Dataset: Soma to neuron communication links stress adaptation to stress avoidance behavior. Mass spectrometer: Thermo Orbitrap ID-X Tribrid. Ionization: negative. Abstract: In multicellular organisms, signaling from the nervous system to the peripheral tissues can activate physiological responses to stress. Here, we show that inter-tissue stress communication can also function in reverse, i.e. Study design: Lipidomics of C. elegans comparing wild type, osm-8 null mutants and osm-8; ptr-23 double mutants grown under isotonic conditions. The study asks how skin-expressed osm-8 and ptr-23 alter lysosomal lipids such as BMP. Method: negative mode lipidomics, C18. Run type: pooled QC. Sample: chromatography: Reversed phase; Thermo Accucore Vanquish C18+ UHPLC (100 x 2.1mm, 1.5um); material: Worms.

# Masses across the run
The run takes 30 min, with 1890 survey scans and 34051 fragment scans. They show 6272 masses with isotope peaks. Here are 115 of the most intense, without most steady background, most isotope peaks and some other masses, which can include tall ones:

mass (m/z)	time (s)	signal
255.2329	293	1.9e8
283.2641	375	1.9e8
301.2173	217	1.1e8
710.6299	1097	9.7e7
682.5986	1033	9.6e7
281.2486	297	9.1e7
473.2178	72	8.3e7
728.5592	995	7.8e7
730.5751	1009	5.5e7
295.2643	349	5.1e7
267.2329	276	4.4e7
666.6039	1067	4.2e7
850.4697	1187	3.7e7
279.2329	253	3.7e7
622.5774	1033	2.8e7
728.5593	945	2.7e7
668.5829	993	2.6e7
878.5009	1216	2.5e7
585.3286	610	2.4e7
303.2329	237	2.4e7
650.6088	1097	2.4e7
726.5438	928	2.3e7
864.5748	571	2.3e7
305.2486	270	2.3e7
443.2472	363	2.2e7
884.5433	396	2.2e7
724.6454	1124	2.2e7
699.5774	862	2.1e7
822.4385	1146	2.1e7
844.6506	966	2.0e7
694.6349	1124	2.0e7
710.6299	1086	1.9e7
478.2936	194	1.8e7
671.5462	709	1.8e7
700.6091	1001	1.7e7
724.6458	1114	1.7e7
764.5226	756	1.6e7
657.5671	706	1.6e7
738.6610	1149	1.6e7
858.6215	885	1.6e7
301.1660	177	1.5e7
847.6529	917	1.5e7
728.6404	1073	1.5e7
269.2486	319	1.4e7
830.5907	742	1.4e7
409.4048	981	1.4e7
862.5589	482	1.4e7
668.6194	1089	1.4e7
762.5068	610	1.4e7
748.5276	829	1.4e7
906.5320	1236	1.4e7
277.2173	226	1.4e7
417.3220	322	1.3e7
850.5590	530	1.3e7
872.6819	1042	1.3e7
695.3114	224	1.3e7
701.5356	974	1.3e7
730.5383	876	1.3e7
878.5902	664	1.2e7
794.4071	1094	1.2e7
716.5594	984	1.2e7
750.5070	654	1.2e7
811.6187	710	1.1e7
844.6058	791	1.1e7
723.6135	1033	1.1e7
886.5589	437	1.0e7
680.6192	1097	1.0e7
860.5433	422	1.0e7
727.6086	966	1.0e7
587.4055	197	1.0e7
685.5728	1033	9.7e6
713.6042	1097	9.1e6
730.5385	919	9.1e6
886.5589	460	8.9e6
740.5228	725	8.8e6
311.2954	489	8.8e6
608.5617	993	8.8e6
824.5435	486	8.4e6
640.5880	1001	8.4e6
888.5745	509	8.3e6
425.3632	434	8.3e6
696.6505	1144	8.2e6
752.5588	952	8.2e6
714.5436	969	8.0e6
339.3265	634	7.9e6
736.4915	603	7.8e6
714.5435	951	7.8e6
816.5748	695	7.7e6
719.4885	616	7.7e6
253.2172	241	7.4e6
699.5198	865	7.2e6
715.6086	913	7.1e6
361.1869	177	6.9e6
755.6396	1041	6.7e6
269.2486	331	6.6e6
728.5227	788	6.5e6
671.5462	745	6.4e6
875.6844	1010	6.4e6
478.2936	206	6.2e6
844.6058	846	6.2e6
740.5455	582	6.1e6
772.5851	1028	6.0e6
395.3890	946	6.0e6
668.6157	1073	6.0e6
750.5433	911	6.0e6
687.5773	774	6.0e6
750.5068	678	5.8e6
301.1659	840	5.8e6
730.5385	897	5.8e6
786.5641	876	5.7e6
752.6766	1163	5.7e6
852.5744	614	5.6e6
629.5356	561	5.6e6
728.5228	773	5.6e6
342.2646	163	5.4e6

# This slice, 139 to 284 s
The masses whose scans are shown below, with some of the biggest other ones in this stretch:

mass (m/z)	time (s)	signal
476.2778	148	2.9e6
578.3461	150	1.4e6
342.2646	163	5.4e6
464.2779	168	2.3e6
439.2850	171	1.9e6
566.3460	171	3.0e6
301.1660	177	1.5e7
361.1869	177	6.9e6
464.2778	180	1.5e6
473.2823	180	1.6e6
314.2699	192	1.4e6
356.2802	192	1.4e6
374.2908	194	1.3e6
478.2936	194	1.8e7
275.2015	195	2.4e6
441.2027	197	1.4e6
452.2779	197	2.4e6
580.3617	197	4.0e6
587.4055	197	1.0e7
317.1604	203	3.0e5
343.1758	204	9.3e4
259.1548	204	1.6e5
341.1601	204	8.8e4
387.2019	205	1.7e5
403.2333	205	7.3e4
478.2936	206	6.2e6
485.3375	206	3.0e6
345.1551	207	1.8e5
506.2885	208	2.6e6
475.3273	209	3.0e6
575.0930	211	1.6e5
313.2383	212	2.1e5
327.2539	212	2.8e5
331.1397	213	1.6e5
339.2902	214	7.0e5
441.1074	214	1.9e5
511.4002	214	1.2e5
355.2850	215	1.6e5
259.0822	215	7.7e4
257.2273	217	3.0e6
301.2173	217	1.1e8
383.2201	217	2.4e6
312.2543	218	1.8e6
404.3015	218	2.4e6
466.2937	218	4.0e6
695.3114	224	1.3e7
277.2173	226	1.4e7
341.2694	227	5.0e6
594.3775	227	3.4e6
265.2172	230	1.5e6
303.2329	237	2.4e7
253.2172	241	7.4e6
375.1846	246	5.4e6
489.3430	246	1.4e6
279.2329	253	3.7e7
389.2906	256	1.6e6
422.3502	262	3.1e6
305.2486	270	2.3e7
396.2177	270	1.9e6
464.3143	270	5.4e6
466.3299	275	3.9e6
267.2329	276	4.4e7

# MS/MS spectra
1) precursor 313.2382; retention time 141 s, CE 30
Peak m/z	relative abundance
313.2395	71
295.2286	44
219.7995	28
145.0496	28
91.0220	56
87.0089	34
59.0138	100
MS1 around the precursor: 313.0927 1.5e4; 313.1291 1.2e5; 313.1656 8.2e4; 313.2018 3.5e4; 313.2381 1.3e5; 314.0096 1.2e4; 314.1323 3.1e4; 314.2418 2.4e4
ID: Best ion formula, uncertain: C18H33O4-. The spectrum may be mixed.
Peaks:
- 59.0138 C2H3O2-
- 87.0089 C3H3O3-
- 145.0496 C6H9O4-
- 295.2286 C18H31O3- loss of H2O
- 313.2395 C18H33O4- precursor

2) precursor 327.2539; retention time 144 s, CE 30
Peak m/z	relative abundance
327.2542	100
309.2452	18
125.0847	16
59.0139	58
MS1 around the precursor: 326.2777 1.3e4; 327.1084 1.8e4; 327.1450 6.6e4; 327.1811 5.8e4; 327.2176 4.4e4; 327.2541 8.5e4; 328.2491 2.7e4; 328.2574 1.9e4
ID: Ion formula C19H35O4-; adduct and structure open.
Peaks:
- 59.0139 C2H3O2-
- 327.2542 C19H35O4- precursor

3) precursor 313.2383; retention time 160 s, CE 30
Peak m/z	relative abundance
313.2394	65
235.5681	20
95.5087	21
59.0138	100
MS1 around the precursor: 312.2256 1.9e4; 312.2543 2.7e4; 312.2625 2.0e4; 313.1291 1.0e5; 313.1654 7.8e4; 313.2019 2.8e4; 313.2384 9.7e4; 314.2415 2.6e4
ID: Ion formula C18H33O4-; adduct and structure open. This scan alone may not settle the call. The spectrum may be mixed.
Peaks:
- 59.0138 C2H3O2-
- 313.2394 C18H33O4- precursor

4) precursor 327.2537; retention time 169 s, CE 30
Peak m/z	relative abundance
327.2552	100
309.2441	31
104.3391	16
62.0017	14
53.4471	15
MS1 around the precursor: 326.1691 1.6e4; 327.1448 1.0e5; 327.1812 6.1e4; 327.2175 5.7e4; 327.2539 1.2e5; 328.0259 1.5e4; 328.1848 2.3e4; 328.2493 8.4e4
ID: Ion formula C19H35O4-; adduct and structure open. This scan alone may not settle the call. The spectrum may be mixed.
Peaks:
- 309.2441 C19H33O3- loss of H2O
- 327.2552 C19H35O4- precursor

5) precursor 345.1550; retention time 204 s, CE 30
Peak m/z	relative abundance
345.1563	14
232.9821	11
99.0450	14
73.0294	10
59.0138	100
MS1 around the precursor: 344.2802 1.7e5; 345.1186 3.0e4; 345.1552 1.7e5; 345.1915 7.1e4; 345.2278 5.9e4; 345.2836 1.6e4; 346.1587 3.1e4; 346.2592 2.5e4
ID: Ion formula C16H25O8-; adduct and structure open.
Peaks:
- 59.0138 C2H3O2-
- 73.0294 C3H5O2-
- 99.0450 C5H7O2-
- 345.1563 C16H25O8- precursor

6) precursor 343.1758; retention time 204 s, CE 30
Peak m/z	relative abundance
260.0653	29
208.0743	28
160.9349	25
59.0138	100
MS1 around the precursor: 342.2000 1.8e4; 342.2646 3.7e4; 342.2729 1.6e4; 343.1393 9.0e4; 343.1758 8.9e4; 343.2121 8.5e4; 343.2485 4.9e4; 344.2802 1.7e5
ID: Ion formula C17H27O7-; adduct and structure open.
Peaks:
- 59.0138 C2H3O2-
- 208.0743 C11H12O4-•

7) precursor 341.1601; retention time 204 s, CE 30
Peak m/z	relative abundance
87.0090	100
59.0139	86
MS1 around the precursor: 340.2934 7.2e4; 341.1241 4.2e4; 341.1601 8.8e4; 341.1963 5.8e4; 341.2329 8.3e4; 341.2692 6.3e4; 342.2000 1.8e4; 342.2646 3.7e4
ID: Ion formula C17H25O7-; adduct and structure open.
Peaks:
- 59.0139 C2H3O2-
- 87.0090 C3H3O3-

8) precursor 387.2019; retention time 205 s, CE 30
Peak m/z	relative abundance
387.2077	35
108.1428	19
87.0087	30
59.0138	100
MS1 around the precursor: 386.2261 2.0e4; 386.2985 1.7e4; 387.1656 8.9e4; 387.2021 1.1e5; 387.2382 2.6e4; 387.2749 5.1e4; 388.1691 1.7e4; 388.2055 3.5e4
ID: Ion formula C19H31O8-; adduct and structure open.
Peaks:
- 59.0138 C2H3O2-
- 87.0087 C3H3O3-

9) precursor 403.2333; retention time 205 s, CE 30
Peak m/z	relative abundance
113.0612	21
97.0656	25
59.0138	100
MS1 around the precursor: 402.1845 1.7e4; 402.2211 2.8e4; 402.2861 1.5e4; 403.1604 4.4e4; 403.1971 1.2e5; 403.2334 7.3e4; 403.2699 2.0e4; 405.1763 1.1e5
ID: Ion formula C20H35O8-; adduct and structure open.
Peaks:
- 59.0138 C2H3O2-
- 97.0656 C6H9O-
- 113.0612 C6H9O2-

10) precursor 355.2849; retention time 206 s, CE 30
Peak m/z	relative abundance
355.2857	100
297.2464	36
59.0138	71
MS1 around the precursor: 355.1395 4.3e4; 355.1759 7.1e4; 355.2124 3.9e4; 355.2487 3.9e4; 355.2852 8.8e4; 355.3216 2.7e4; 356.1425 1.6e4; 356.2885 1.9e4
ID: Ion formula C21H39O4-; adduct and structure open.
Peaks:
- 59.0138 C2H3O2-
- 355.2857 C21H39O4- precursor

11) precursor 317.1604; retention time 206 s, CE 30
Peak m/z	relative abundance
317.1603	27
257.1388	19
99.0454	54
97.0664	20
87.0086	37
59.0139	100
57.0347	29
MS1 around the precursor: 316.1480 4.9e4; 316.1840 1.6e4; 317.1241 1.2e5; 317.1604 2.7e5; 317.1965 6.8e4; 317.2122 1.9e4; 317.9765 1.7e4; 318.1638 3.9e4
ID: Ion formula C15H25O7-; adduct and structure open.
Peaks:
- 57.0347 C3H5O-
- 59.0139 C2H3O2-
- 87.0086 C3H3O3-
- 97.0664 C6H9O-
- 99.0454 C5H7O2-
- 257.1388 C13H21O5- loss of C2H4O2
- 317.1603 C15H25O7- precursor

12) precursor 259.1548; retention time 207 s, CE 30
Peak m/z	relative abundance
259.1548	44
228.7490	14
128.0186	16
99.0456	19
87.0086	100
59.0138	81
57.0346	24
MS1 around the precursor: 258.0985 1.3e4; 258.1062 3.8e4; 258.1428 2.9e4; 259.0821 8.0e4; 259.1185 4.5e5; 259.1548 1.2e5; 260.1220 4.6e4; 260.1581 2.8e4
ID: Ion formula C13H23O5-; adduct and structure open.
Peaks:
- 57.0346 C3H5O-
- 59.0138 C2H3O2-
- 87.0086 C3H3O3-
- 99.0456 C5H7O2-
- 259.1548 C13H23O5- precursor

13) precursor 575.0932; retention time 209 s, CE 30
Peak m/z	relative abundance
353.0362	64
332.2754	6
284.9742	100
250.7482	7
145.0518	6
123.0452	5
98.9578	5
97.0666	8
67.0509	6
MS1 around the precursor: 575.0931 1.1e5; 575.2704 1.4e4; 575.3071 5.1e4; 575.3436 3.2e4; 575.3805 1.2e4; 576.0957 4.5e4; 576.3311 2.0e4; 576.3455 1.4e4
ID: Not annotated.

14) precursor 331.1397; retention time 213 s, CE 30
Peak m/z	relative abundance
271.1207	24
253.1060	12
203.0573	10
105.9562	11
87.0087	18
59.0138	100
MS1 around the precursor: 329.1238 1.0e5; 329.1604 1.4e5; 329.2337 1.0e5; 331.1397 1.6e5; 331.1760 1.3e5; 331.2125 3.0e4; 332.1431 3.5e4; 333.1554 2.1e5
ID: Ion formula C15H23O8-; adduct and structure open. This scan alone may not settle the call.
Peaks:
- 59.0138 C2H3O2-
- 87.0087 C3H3O3-

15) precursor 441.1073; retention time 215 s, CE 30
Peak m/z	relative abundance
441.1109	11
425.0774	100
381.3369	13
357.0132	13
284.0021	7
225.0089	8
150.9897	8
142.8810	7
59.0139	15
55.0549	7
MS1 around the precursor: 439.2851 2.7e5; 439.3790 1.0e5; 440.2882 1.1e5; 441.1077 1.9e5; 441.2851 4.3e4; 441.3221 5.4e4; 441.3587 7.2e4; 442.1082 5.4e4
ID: Best ion formula, uncertain: C20H18ClN6O4-. This scan alone may not settle the call.
Chance of each structure for C20H18N6O4 [M+Cl]-:
- CC(=O)OCCN(CCC#N)c1ccc(N=Nc2ccc([N+](=O)[O-])cc2C#N)cc1: 29%
- not listed: 71%
Peaks:
- 55.0549 C4H7-
- 59.0139 C2H3O2-
- 425.0774 C19H14ClN6O4- loss of CH4
- 441.1109 C20H18ClN6O4- precursor

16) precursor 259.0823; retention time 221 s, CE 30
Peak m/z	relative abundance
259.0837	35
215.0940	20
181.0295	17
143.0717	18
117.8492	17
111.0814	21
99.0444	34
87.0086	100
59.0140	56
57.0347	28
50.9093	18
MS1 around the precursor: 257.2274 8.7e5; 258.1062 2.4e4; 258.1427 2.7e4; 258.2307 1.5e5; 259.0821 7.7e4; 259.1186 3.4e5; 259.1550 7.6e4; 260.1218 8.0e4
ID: Ion formula C11H15O7-; adduct and structure open.
Peaks:
- 57.0347 C3H5O-
- 59.0140 C2H3O2-
- 87.0086 C3H3O3-
- 99.0444 C5H7O2-
- 111.0814 C7H11O-
- 143.0717 C7H11O3-
- 259.0837 C11H15O7- precursor

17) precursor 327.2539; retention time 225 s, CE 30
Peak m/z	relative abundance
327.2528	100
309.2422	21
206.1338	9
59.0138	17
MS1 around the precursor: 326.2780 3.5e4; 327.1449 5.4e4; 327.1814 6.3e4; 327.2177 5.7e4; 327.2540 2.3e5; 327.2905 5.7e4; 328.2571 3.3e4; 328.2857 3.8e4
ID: Ion formula C19H35O4-; adduct and structure open. The spectrum may be mixed.

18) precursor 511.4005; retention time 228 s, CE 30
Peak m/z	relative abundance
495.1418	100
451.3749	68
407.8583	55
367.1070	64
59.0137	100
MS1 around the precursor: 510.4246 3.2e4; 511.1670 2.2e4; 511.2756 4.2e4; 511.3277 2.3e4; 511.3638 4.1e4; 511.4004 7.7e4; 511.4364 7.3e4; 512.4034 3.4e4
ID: Best ion formula, uncertain: C30H55O6-. This scan alone may not settle the call. The spectrum may be mixed.

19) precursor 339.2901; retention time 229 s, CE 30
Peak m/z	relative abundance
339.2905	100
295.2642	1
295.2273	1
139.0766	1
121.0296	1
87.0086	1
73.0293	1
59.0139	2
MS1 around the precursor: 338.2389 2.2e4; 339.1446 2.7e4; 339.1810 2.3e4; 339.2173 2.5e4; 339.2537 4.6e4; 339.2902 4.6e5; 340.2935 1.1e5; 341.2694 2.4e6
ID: Ion formula C21H39O3-; adduct and structure open.
Peaks:
- 59.0139 C2H3O2-
- 73.0293 C3H5O2-
- 87.0086 C3H3O3-
- 139.0766 C8H11O2-
- 295.2273 C18H31O3- loss of C3H8
- 295.2642 C19H35O2- loss of C2H4O
- 339.2905 C21H39O3- precursor

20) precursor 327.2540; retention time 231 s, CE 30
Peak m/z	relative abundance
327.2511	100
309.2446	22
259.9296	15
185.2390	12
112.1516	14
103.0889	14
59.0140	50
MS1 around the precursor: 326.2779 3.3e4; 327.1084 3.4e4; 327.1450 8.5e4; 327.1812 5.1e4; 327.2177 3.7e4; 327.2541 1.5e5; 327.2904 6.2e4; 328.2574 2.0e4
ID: Neutral losses: H2O to 309.2446. The spectrum may be mixed.

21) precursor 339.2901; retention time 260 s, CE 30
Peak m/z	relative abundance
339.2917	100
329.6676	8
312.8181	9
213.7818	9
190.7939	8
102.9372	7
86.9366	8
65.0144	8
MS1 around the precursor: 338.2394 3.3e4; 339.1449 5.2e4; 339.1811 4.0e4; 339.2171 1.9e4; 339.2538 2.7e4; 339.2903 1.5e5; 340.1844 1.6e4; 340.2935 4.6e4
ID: Best ion formula, uncertain: C21H39O3-.

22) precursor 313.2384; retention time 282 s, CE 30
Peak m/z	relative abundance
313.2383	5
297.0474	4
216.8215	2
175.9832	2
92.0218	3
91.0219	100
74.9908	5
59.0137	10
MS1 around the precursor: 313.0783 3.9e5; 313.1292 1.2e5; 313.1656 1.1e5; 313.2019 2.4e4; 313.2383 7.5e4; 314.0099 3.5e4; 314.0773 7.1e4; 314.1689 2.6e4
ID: Ion formula C18H33O4-; adduct and structure open. This scan alone may not settle the call. Some main peaks are unassigned, so the spectrum may be mixed. The spectrum may be mixed.

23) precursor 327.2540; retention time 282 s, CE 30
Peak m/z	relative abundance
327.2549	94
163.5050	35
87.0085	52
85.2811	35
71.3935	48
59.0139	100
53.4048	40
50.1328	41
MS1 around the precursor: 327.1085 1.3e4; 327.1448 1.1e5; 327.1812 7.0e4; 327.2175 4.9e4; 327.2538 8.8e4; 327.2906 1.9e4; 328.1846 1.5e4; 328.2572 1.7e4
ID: Best ion formula, uncertain: C19H35O4-. The spectrum may be mixed.

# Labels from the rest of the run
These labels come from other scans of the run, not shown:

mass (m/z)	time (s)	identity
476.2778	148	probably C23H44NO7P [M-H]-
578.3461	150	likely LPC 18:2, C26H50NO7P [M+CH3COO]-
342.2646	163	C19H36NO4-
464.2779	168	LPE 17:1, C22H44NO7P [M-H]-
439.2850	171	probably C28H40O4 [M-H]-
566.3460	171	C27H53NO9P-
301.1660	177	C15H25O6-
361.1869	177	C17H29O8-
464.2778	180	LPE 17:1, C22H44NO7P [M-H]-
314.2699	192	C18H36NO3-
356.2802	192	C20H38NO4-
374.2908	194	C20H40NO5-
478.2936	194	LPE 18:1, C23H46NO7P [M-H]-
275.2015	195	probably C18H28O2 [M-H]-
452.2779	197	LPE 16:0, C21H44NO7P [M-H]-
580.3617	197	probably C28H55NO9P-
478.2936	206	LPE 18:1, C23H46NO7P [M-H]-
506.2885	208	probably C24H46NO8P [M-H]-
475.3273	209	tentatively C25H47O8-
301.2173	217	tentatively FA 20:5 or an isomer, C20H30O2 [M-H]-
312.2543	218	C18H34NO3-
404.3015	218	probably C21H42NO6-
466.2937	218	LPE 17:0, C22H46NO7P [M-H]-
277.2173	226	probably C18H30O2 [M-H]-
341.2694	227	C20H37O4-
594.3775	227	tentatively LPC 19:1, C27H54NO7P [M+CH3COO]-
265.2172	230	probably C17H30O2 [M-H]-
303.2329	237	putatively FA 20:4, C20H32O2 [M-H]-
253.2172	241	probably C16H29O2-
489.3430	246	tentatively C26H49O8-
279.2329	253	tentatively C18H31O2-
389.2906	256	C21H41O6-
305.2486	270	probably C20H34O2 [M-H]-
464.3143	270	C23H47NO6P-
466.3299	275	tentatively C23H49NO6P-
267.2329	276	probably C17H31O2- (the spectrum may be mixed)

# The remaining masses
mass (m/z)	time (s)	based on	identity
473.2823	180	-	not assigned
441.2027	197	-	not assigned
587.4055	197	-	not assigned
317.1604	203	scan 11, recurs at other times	C15H25O7- (perhaps background, or a peak's tail)
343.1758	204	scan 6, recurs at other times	C17H27O7- (perhaps background, or a peak's tail)
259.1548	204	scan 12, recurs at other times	C13H23O5- (perhaps background, or a peak's tail)
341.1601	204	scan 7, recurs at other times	C17H25O7- (perhaps background, or a peak's tail)
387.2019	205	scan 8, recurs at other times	C19H31O8- (perhaps background, or a peak's tail)
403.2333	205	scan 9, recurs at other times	C20H35O8- (perhaps background, or a peak's tail)
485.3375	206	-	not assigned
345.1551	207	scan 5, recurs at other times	C16H25O8- (perhaps background, or a peak's tail)
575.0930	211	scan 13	not assigned
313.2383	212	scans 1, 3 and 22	tentatively C18H33O4- (the spectrum may be mixed)
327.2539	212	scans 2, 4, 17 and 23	C19H35O4-
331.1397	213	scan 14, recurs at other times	probably C15H23O8- (perhaps background, or a peak's tail)
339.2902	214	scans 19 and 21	C21H39O3-
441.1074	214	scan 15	tentatively C20H18ClN6O4-
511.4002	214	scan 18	tentatively C30H55O6- (the spectrum may be mixed)
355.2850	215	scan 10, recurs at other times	C21H39O4- (perhaps background, or a peak's tail)
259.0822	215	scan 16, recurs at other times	C11H15O7- (perhaps background, or a peak's tail)
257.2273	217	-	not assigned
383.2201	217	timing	probably [M-H+CH3COONa]- of the molecule that gives 301.2173 (tentatively FA 20:5 or an isomer)
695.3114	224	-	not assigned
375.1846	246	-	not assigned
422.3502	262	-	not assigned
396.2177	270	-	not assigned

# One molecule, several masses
- At 217 s, 2 masses probably come from one molecule, tentatively FA 20:5 or an isomer (C20H30O2): 301.2173 [M-H]- and 383.2201 [M-H+CH3COONa]-.